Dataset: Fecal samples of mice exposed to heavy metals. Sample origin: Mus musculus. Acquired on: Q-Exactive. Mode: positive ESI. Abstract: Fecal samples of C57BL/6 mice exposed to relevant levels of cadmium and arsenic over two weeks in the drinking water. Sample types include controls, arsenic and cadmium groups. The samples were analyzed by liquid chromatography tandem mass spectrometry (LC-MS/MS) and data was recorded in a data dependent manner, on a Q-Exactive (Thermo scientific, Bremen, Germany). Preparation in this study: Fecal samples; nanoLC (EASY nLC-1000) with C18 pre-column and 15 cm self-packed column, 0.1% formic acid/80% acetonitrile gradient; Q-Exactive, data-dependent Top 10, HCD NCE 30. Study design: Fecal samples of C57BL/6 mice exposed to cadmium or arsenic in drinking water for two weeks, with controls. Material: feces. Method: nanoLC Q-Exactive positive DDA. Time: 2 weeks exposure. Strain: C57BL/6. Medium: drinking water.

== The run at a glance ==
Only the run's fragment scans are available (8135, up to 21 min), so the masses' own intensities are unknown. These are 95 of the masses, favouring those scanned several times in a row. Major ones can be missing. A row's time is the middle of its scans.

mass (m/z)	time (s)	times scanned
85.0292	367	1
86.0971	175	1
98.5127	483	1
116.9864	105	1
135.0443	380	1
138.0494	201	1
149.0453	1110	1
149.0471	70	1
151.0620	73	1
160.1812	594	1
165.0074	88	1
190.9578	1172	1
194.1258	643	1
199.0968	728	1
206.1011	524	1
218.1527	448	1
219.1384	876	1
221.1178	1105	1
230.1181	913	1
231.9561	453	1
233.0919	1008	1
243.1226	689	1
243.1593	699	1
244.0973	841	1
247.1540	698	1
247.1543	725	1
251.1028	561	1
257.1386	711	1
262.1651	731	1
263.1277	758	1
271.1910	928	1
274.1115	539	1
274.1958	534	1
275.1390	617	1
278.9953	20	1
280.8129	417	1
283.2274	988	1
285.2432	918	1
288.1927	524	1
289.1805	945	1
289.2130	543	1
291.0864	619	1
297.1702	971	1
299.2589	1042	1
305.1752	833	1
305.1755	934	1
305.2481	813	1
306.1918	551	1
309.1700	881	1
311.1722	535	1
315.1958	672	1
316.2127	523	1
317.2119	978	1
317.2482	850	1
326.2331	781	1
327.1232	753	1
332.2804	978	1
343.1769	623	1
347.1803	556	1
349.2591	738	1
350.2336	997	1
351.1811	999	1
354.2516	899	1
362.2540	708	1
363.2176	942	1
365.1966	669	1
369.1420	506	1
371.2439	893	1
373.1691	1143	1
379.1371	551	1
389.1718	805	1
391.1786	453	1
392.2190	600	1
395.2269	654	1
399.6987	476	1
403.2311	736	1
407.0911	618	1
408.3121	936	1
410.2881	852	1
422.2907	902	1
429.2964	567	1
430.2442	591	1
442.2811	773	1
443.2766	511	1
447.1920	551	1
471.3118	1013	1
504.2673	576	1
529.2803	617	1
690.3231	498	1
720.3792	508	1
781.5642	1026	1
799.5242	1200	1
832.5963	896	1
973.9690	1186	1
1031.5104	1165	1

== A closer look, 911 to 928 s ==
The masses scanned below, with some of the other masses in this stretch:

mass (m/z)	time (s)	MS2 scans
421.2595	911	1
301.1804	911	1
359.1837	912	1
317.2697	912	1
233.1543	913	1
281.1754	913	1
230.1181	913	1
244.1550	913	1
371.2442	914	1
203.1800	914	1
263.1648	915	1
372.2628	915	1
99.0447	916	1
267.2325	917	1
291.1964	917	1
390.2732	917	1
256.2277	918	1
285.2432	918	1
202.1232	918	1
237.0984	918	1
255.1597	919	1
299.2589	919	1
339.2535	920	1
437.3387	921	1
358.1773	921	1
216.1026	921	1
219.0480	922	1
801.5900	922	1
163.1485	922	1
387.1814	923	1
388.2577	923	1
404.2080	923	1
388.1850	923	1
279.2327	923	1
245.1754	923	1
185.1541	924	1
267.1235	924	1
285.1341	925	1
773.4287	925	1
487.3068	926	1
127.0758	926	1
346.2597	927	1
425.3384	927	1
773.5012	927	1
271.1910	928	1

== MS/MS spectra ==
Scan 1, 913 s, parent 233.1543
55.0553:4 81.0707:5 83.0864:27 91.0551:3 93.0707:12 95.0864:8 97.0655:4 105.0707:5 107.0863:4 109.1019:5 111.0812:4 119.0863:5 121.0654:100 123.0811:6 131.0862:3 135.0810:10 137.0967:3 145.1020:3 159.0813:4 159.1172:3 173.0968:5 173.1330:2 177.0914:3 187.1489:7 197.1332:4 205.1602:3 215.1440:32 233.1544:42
Composition C15H21O2+; not identified further.
Peak assignments:
- m/z 55.0553 C4H7+ (loss of C11H14O2)
- m/z 81.0707 C6H9+ (loss of C9H12O2)
- m/z 83.0864 C6H11+ (loss of C9H10O2)
- m/z 93.0707 C7H9+ (loss of C8H12O2)
- m/z 95.0864 C7H11+ (loss of C8H10O2)
- m/z 97.0655 C6H9O+ (loss of C9H12O)
- m/z 105.0707 C8H9+ (loss of C7H12O2)
- m/z 107.0863 C8H11+ (loss of C7H10O2)
- m/z 109.1019 C8H13+ (loss of C7H8O2)
- m/z 119.0863 C9H11+ (loss of C6H10O2)
- m/z 121.0654 C8H9O+ (loss of C7H12O)
- m/z 123.0811 C8H11O+ (loss of C7H10O)
- m/z 135.0810 C9H11O+ (loss of C6H10O)
- m/z 159.0813 C11H11O+ (loss of C4H10O)
- m/z 173.0968 C12H13O+ (loss of C3H8O)
- m/z 187.1489 C14H19+ (loss of CH2O2)
- m/z 215.1440 C15H19O+ (loss of H2O)
- m/z 233.1544 precursor

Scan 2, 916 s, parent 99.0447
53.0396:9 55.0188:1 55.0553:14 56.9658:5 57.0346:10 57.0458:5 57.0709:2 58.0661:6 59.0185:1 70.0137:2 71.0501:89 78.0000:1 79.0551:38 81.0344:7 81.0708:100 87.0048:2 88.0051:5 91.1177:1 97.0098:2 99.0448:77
Best ion formula, uncertain: C5H7O2+.

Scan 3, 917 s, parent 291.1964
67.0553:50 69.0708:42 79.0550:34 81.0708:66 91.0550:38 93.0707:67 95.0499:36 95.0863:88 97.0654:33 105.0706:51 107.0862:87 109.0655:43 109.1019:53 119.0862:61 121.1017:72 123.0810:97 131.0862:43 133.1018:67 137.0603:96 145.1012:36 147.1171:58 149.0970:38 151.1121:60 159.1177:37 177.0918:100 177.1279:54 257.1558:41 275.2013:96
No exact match. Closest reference: FA 18:3;O2 ([M+H-H2O]+ 293.2111), shifted by -2.0157 (-H2). Ion formula C18H27O3+. Treat the relationship as a lead only.
Peak assignments:
- m/z 67.0553 C5H7+
- m/z 69.0708 C5H9+
- m/z 79.0550 C6H7+
- m/z 81.0708 C6H9+
- m/z 91.0550 C7H7+
- m/z 93.0707 C7H9+ (loss of C11H18O3)
- m/z 95.0499 C6H7O+ (loss of C12H20O2)
- m/z 95.0863 C7H11+ (loss of C11H16O3)
- m/z 97.0654 C6H9O+ (loss of C12H18O2)
- m/z 105.0706 C8H9+ (loss of C10H18O3)
- m/z 107.0862 C8H11+ (loss of C10H16O3)
- m/z 109.0655 C7H9O+ (loss of C11H18O2)
- m/z 109.1019 C8H13+ (loss of C10H14O3)
- m/z 119.0862 C9H11+ (loss of C9H16O3)
- m/z 121.1017 C9H13+ (loss of C9H14O3)
- m/z 123.0810 C8H11O+ (loss of C10H16O2)
- m/z 131.0862 C10H11+ (loss of C8H16O3)
- m/z 133.1018 C10H13+ (loss of C8H14O3)
- m/z 145.1012 C11H13+ (loss of C7H14O3)
- m/z 147.1171 C11H15+ (loss of C7H12O3)
- m/z 149.0970 C10H13O+ (loss of C8H14O2)
- m/z 151.1121 C10H15O+ (loss of C8H12O2)
- m/z 159.1177 C12H15+ (loss of C6H12O3)
- m/z 177.1279 C12H17O+ (loss of C6H10O2)

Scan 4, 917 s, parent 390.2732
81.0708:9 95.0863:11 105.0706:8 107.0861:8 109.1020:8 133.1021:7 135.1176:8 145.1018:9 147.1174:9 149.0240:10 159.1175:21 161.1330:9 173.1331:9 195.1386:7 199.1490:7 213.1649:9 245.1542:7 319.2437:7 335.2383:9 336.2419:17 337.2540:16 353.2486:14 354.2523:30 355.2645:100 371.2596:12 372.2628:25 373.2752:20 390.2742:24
Composition C24H37O4+; not identified further. The selected precursor is its M+1 isotope peak.

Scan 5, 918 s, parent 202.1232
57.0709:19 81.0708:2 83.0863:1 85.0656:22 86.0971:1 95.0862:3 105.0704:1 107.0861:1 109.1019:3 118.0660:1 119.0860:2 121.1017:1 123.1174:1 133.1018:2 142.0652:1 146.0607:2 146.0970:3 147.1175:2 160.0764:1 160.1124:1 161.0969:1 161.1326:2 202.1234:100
Likely formula C13H15NO ([M+H]+, ion C13H16NO+).
Peak assignments:
- m/z 57.0709 C4H9+ (loss of C9H7NO)
- m/z 81.0708 C6H9+ (loss of C7H7NO)
- m/z 85.0656 C5H9O+ (loss of C8H7N)
- m/z 86.0971 C5H12N+ (loss of C8H4O)
- m/z 95.0862 C7H11+ (loss of C6H5NO)
- m/z 105.0704 C8H9+ (loss of C5H7NO)
- m/z 107.0861 C8H11+ (loss of C5H5NO)
- m/z 109.1019 C8H13+ (loss of C5H3NO)
- m/z 118.0660 C8H8N+ (loss of C5H8O)
- m/z 119.0860 C9H11+ (loss of C4H5NO)
- m/z 121.1017 C9H13+ (loss of C4H3NO)
- m/z 133.1018 C10H13+ (loss of C3H3NO)
- m/z 146.0607 C9H8NO+ (loss of C4H8)
- m/z 146.0970 C10H12N+ (loss of C3H4O)
- m/z 147.1175 C11H15+ (loss of C2HNO)
- m/z 160.0764 C10H10NO+ (loss of C3H6)
- m/z 202.1234 precursor

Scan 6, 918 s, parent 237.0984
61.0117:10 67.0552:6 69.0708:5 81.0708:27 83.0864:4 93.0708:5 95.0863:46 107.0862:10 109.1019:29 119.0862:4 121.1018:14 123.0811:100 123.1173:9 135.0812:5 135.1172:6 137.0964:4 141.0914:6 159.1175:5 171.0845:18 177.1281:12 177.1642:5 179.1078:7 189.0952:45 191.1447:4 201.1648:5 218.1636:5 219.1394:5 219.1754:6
Likely formula C10H20O2S2 ([M+H]+, ion C10H21O2S2+).
Chance of each structure for C10H20O2S2 [M+H]+:
- 6,8-bis(methylsulfanyl)octanoic acid, CSCCC(CCCCC(=O)O)SC 18%
- CSC(CCCCCCC(=O)O)SC (in silico) 4%
- other 78%
Peak assignments:
- m/z 61.0117 C2H5S+ (loss of C8H16O2S)
- m/z 67.0552 C5H7+
- m/z 69.0708 C5H9+ (loss of C5H12O2S2)
- m/z 81.0708 C6H9+
- m/z 83.0864 C6H11+ (loss of C4H10O2S2)
- m/z 93.0708 C7H9+
- m/z 95.0863 C7H11+
- m/z 107.0862 C8H11+
- m/z 109.1019 C8H13+
- m/z 121.1018 C9H13+
- m/z 123.0811 C8H11O+
- m/z 123.1173 C9H15+
- m/z 135.1172 C10H15+
- m/z 137.0964 C9H13O+
- m/z 141.0914 C8H13O2+
- m/z 171.0845 C9H15OS+
- m/z 189.0952 C9H17O2S+ (loss of CH4S)

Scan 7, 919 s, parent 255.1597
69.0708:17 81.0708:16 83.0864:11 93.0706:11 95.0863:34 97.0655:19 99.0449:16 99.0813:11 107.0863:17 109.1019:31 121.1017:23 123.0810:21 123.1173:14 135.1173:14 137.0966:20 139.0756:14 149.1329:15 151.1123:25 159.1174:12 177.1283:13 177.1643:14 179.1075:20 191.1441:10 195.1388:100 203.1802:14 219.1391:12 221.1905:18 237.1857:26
Likely formula C14H22O4 ([M+H]+, ion C14H23O4+).
Peak assignments:
- m/z 69.0708 C5H9+ (loss of C9H14O4)
- m/z 81.0708 C6H9+ (loss of C8H14O4)
- m/z 83.0864 C6H11+ (loss of C8H12O4)
- m/z 93.0706 C7H9+ (loss of C7H14O4)
- m/z 95.0863 C7H11+ (loss of C7H12O4)
- m/z 97.0655 C6H9O+ (loss of C8H14O3)
- m/z 99.0449 C5H7O2+ (loss of C9H16O2)
- m/z 99.0813 C6H11O+ (loss of C8H12O3)
- m/z 107.0863 C8H11+ (loss of C6H12O4)
- m/z 109.1019 C8H13+ (loss of C6H10O4)
- m/z 121.1017 C9H13+ (loss of C5H10O4)
- m/z 123.0810 C8H11O+ (loss of C6H12O3)
- m/z 123.1173 C9H15+ (loss of C5H8O4)
- m/z 135.1173 C10H15+ (loss of C4H8O4)
- m/z 137.0966 C9H13O+ (loss of C5H10O3)
- m/z 139.0756 C8H11O2+ (loss of C6H12O2)
- m/z 149.1329 C11H17+ (loss of C3H6O4)
- m/z 151.1123 C10H15O+ (loss of C4H8O3)
- m/z 159.1174 C12H15+
- m/z 177.1283 C12H17O+ (loss of C2H6O3)
- m/z 177.1643 C13H21+ (loss of CH2O4)
- m/z 179.1075 C11H15O2+ (loss of C3H8O2)
- m/z 191.1441 C13H19O+ (loss of CH2O2 + H2O)
- m/z 195.1388 C12H19O2+ (loss of C2H4O2)
- m/z 219.1391 C14H19O2+ (loss of 2 H2O)

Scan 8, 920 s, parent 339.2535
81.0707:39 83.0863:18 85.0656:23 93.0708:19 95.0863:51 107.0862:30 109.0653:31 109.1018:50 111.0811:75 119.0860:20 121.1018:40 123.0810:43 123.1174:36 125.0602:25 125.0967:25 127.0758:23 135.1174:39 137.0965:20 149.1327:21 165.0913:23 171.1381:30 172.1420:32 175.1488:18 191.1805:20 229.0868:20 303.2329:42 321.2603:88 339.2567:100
Likely formula C20H34O4 ([M+H]+, ion C20H35O4+).
Peak assignments:
- m/z 81.0707 C6H9+
- m/z 83.0863 C6H11+
- m/z 85.0656 C5H9O+
- m/z 93.0708 C7H9+
- m/z 95.0863 C7H11+
- m/z 107.0862 C8H11+
- m/z 109.0653 C7H9O+
- m/z 109.1018 C8H13+
- m/z 111.0811 C7H11O+
- m/z 119.0860 C9H11+
- m/z 121.1018 C9H13+
- m/z 123.0810 C8H11O+
- m/z 123.1174 C9H15+
- m/z 125.0602 C7H9O2+
- m/z 125.0967 C8H13O+
- m/z 127.0758 C7H11O2+
- m/z 135.1174 C10H15+
- m/z 137.0965 C9H13O+
- m/z 149.1327 C11H17+ (loss of C9H18O4)
- m/z 165.0913 C10H13O2+ (loss of C10H22O2)
- m/z 171.1381 C10H19O2+ (loss of C10H16O2)
- m/z 175.1488 C13H19+ (loss of C7H16O4)
- m/z 191.1805 C14H23+ (loss of C6H12O4)
- m/z 303.2329 C20H31O2+ (loss of 2 H2O)
- m/z 339.2567 precursor

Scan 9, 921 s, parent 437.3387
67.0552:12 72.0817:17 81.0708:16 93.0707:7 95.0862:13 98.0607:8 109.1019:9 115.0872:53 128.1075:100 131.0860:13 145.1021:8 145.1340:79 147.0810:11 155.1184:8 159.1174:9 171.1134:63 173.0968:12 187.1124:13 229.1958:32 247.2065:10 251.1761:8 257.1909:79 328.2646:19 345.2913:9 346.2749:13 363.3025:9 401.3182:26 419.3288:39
Likely formula C25H44N2O4 ([M+H]+, ion C25H45N2O4+).
Peak assignments:
- m/z 67.0552 C5H7+
- m/z 72.0817 C4H10N+
- m/z 81.0708 C6H9+
- m/z 93.0707 C7H9+
- m/z 95.0862 C7H11+
- m/z 98.0607 C5H8NO+
- m/z 109.1019 C8H13+
- m/z 115.0872 C5H11N2O+
- m/z 128.1075 C7H14NO+
- m/z 131.0860 C10H11+
- m/z 145.1021 C11H13+
- m/z 145.1340 C7H17N2O+
- m/z 147.0810 C10H11O+
- m/z 155.1184 C8H15N2O+
- m/z 159.1174 C12H15+
- m/z 171.1134 C8H15N2O2+
- m/z 173.0968 C12H13O+
- m/z 187.1124 C13H15O+
- m/z 229.1958 C17H25+
- m/z 247.2065 C17H27O+ (loss of C8H18N2O3)
- m/z 251.1761 C14H23N2O2+ (loss of C11H22O2)
- m/z 328.2646 C22H34NO+
- m/z 345.2913 C22H37N2O+ (loss of C3H8O3)
- m/z 346.2749 C22H36NO2+ (loss of C3H9NO2)
- m/z 363.3025 C22H39N2O2+ (loss of C3H6O2)
- m/z 401.3182 C25H41N2O2+ (loss of 2 H2O)
- m/z 419.3288 C25H43N2O3+ (loss of H2O)

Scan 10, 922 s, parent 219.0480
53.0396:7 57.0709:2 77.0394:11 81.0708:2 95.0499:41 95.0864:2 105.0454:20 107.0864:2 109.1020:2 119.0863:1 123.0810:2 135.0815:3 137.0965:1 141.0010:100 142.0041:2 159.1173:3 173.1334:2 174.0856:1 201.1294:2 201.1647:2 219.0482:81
Likely Diphenylsulfone, O=S(=O)(c1ccccc1)c1ccccc1 (C12H10O2S, [M+H]+).
Chance of each structure for C12H10O2S [M+H]+:
- Diphenylsulfone, O=S(=O)(c1ccccc1)c1ccccc1 73%
- other 27%
Peak assignments:
- m/z 53.0396 C4H5+ (loss of C8H6O2S)
- m/z 77.0394 C6H5+ phenyl
- m/z 95.0499 C6H7O+ (loss of C6H4OS)
- m/z 141.0010 C6H5O2S+ (piece *S(=O)(=O)c1ccccc1)
- m/z 219.0482 precursor

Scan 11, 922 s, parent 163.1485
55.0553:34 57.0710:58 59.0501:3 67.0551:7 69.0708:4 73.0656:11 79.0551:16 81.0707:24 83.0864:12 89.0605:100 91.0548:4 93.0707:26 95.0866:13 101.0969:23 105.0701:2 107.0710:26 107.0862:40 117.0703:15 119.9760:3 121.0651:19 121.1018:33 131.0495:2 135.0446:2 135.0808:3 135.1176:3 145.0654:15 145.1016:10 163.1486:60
Composition C12H19+; not identified further. Possibly formed in the source.
Peak assignments:
- m/z 55.0553 C4H7+ (loss of C8H12)
- m/z 57.0710 C4H9+ (loss of C8H10)
- m/z 67.0551 C5H7+ (loss of C7H12)
- m/z 79.0551 C6H7+ (loss of C6H12)
- m/z 81.0707 C6H9+ (loss of C6H10)
- m/z 83.0864 C6H11+ (loss of C6H8)
- m/z 93.0707 C7H9+ (loss of C5H10)
- m/z 95.0866 C7H11+ (loss of C5H8)
- m/z 107.0862 C8H11+ (loss of C4H8)
- m/z 121.1018 C9H13+ (loss of C3H6)
- m/z 163.1486 precursor

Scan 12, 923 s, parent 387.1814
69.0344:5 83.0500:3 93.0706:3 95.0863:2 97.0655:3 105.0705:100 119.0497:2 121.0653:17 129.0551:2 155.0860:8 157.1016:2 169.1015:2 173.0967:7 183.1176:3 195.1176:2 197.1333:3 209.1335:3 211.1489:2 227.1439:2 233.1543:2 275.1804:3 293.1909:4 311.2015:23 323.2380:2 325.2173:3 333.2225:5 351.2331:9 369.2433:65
[M+H]+ of C22H26O6; a weak lead is Cc1ccc(C2OC3COC(c4ccc(C)cc4)OC3C(C(O)CO)O2)cc1 or something close to it.
Chance of each structure for C22H26O6 [M+H]+:
- Cc1ccc(C2OC3COC(c4ccc(C)cc4)OC3C(C(O)CO)O2)cc1 38%
- Cc1ccc(C2OCC(C(O)C(O)C3COC(c4ccc(C)cc4)O3)O2)cc1 4%
- Cc1ccc(C2OCC(C3OC(c4ccc(C)cc4)OC3C(O)CO)O2)cc1 4%
- other 54%
Peak assignments:
- m/z 69.0344 C4H5O+
- m/z 105.0705 C8H9+
- m/z 121.0653 C8H9O+
- m/z 155.0860 C12H11+
- m/z 173.0967 C12H13O+

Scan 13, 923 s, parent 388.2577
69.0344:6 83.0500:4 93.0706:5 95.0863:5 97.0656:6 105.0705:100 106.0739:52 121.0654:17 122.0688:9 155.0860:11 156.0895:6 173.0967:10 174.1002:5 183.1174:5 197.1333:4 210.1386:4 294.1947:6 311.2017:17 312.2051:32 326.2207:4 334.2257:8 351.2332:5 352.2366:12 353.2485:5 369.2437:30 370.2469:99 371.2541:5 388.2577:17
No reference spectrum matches. Formula: undetermined. Losses from the precursor: H2O to 370.2469, 2 H2O to 352.2366. Small ions: 155.0860 C12H11+, 121.0654 C8H9O+, 105.0705 C8H9+, 97.0656 C6H9O+, 93.0706 C7H9+, 69.0344 C4H5O+.

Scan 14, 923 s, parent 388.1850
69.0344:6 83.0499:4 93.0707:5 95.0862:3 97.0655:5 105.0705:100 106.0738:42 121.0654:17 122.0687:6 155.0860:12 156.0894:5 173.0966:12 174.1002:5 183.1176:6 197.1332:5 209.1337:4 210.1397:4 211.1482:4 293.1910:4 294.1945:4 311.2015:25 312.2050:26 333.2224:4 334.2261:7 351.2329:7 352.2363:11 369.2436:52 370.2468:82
Best ion formula, uncertain: C22H27O6+. The selected precursor is its M+1 isotope peak.

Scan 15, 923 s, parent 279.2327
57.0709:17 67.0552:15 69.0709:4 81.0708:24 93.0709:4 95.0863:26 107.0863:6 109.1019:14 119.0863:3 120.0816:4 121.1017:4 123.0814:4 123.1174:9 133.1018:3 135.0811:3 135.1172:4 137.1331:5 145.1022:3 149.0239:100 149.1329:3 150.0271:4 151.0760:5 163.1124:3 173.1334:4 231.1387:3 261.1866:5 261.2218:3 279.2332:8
Composition C18H31O2+; not identified further. Much of the strong signal is not assigned to this ion.

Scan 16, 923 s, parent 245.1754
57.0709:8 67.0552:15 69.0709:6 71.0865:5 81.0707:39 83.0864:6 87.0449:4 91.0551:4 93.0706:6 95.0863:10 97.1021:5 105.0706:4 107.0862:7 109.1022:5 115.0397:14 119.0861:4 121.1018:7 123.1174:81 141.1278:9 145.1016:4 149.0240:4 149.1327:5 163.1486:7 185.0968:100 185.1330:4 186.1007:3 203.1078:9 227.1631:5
Likely formula C13H24O4 ([M+H]+, ion C13H25O4+).
Peak assignments:
- m/z 57.0709 C4H9+ (loss of C9H16O4)
- m/z 67.0552 C5H7+ (loss of C8H18O4)
- m/z 69.0709 C5H9+ (loss of C8H16O4)
- m/z 71.0865 C5H11+ (loss of C8H14O4)
- m/z 81.0707 C6H9+ (loss of C7H16O4)
- m/z 83.0864 C6H11+ (loss of C7H14O4)
- m/z 87.0449 C4H7O2+ (loss of C9H18O2)
- m/z 93.0706 C7H9+
- m/z 95.0863 C7H11+ (loss of C6H14O4)
- m/z 97.1021 C7H13+ (loss of C6H12O4)
- m/z 107.0862 C8H11+
- m/z 109.1022 C8H13+ (loss of C5H12O4)
- m/z 115.0397 C5H7O3+ (loss of C8H18O)
- m/z 121.1018 C9H13+
- m/z 123.1174 C9H15+ (loss of C4H10O4)
- m/z 141.1278 C9H17O+ (loss of C4H8O3)
- m/z 149.1327 C11H17+
- m/z 163.1486 C12H19+

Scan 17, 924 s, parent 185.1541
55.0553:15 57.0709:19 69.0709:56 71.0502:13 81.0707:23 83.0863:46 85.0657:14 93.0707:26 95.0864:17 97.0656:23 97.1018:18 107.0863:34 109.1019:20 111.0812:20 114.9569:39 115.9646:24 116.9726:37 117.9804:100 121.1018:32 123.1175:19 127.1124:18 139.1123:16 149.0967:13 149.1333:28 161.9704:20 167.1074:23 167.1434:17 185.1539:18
Likely formula C11H20O2 ([M+H]+, ion C11H21O2+).
Peak assignments:
- m/z 55.0553 C4H7+ (loss of C7H14O2)
- m/z 57.0709 C4H9+ (loss of C7H12O2)
- m/z 69.0709 C5H9+ (loss of C6H12O2)
- m/z 71.0502 C4H7O+ (loss of C7H14O)
- m/z 81.0707 C6H9+ (loss of C5H12O2)
- m/z 83.0863 C6H11+ (loss of C5H10O2)
- m/z 85.0657 C5H9O+ (loss of C6H12O)
- m/z 93.0707 C7H9+
- m/z 95.0864 C7H11+ (loss of C4H10O2)
- m/z 97.0656 C6H9O+ (loss of C5H12O)
- m/z 97.1018 C7H13+ (loss of C4H8O2)
- m/z 107.0863 C8H11+
- m/z 109.1019 C8H13+ (loss of C3H8O2)
- m/z 111.0812 C7H11O+ (loss of C4H10O)
- m/z 121.1018 C9H13+
- m/z 123.1175 C9H15+ (loss of C2H6O2)
- m/z 127.1124 C8H15O+ (loss of C3H6O)
- m/z 139.1123 C9H15O+ (loss of C2H6O)
- m/z 149.1333 C11H17+ (loss of 2 H2O)
- m/z 167.1434 C11H19O+ (loss of H2O)
- m/z 185.1539 precursor

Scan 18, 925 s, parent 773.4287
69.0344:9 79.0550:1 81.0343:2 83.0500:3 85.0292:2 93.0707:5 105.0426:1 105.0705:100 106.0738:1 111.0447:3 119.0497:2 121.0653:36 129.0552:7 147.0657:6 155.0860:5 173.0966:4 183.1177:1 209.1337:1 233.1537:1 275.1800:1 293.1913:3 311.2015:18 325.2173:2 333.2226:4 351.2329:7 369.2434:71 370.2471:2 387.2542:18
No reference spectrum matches. Formula: undetermined. Small ions: 129.0552 C6H9O3+, 121.0653 C8H9O+, 105.0705 C8H9+, 69.0344 C4H5O+.

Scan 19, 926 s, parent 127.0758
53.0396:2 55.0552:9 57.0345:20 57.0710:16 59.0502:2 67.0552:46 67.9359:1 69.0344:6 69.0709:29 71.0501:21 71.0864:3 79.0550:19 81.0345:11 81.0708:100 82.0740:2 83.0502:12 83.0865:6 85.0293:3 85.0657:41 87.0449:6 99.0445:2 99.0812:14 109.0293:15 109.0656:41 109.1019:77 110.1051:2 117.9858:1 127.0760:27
Likely formula C7H10O2 ([M+H]+, ion C7H11O2+).
Peak assignments:
- m/z 55.0552 C4H7+ (loss of C3H4O2)
- m/z 57.0345 C3H5O+ (loss of C4H6O)
- m/z 57.0710 C4H9+ (loss of C3H2O2)
- m/z 67.0552 C5H7+ (loss of C2H4O2)
- m/z 69.0344 C4H5O+ (loss of C3H6O)
- m/z 69.0709 C5H9+ (loss of C2H2O2)
- m/z 71.0501 C4H7O+ (loss of C3H4O)
- m/z 79.0550 C6H7+ (loss of CH4O2)
- m/z 81.0345 C5H5O+ (loss of C2H6O)
- m/z 81.0708 C6H9+ (loss of CH2O2)
- m/z 83.0502 C5H7O+ (loss of C2H4O)
- m/z 83.0865 C6H11+ (loss of CO2)
- m/z 85.0657 C5H9O+ (loss of C2H2O)
- m/z 87.0449 C4H7O2+ (loss of C3H4)
- m/z 99.0812 C6H11O+ (loss of CO)
- m/z 109.0656 C7H9O+ (loss of H2O)
- m/z 127.0760 precursor

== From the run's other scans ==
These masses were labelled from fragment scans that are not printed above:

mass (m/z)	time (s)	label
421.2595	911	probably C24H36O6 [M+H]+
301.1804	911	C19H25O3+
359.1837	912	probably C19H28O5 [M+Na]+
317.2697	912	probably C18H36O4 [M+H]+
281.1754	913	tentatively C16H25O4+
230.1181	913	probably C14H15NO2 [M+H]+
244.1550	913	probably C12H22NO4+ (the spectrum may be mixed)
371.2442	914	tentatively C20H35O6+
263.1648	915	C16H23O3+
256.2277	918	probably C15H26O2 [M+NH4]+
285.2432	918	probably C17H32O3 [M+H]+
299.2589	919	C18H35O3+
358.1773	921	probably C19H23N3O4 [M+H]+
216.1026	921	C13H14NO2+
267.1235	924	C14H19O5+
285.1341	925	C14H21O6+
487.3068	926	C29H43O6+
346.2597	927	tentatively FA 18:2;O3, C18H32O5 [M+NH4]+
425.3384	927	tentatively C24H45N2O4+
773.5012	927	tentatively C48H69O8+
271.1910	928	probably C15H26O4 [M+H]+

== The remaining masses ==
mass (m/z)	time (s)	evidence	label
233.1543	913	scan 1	C15H21O2+
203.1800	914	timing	probably [M+H-2H2O]+ of the molecule that gives 256.2277 (C15H26O2)
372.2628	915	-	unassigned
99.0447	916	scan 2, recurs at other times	tentatively C5H7O2+ (perhaps background, or a peak's tail)
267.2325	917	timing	probably [M+H-H2O]+ of the molecule that gives 285.2432 (C17H32O3)
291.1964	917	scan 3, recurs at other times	C18H27O3+ (perhaps background, or a peak's tail)
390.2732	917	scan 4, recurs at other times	perhaps an isotope peak of C24H37O4+ (perhaps background, or a peak's tail)
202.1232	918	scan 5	probably C13H15NO [M+H]+
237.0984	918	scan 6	probably C10H20O2S2 [M+H]+
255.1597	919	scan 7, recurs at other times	probably C14H22O4 [M+H]+ (perhaps background, or a peak's tail)
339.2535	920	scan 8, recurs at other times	probably C20H34O4 [M+H]+ (perhaps background, or a peak's tail)
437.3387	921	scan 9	probably C25H44N2O4 [M+H]+
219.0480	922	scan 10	likely Diphenylsulfone, C12H10O2S [M+H]+, usually a lab contaminant
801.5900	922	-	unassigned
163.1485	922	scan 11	probably C12H19+
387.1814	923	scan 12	tentatively Cc1ccc(C2OC3COC(c4ccc(C)cc4)OC3C(C(O)CO)O2)cc1 or an isomer, C22H26O6 [M+H]+
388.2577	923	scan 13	unassigned
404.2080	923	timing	probably [M+NH4]+ of the molecule that gives 387.1814 (C22H26O6)
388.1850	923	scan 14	perhaps an isotope peak of C22H27O6+
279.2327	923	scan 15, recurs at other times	probably C18H31O2+ (the spectrum may be mixed) (perhaps background, or a peak's tail)
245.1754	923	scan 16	probably C13H24O4 [M+H]+
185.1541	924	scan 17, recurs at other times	probably C11H20O2 [M+H]+ (perhaps background, or a peak's tail)
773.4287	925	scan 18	unassigned
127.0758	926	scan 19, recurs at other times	probably C7H10O2 [M+H]+ (perhaps background, or a peak's tail)

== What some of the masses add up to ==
- At 918 s, 2 masses probably come from one molecule, C15H26O2: 256.2277 [M+NH4]+ and 203.1800 [M+H-2H2O]+.
- At 918 s, 2 masses probably come from one molecule, C17H32O3: 285.2432 [M+H]+ and 267.2325 [M+H-H2O]+.
- At 923 s, 2 masses probably come from one molecule, tentatively Cc1ccc(C2OC3COC(c4ccc(C)cc4)OC3C(C(O)CO)O2)cc1 or an isomer (C22H26O6): 387.1814 [M+H]+ and 404.2080 [M+NH4]+.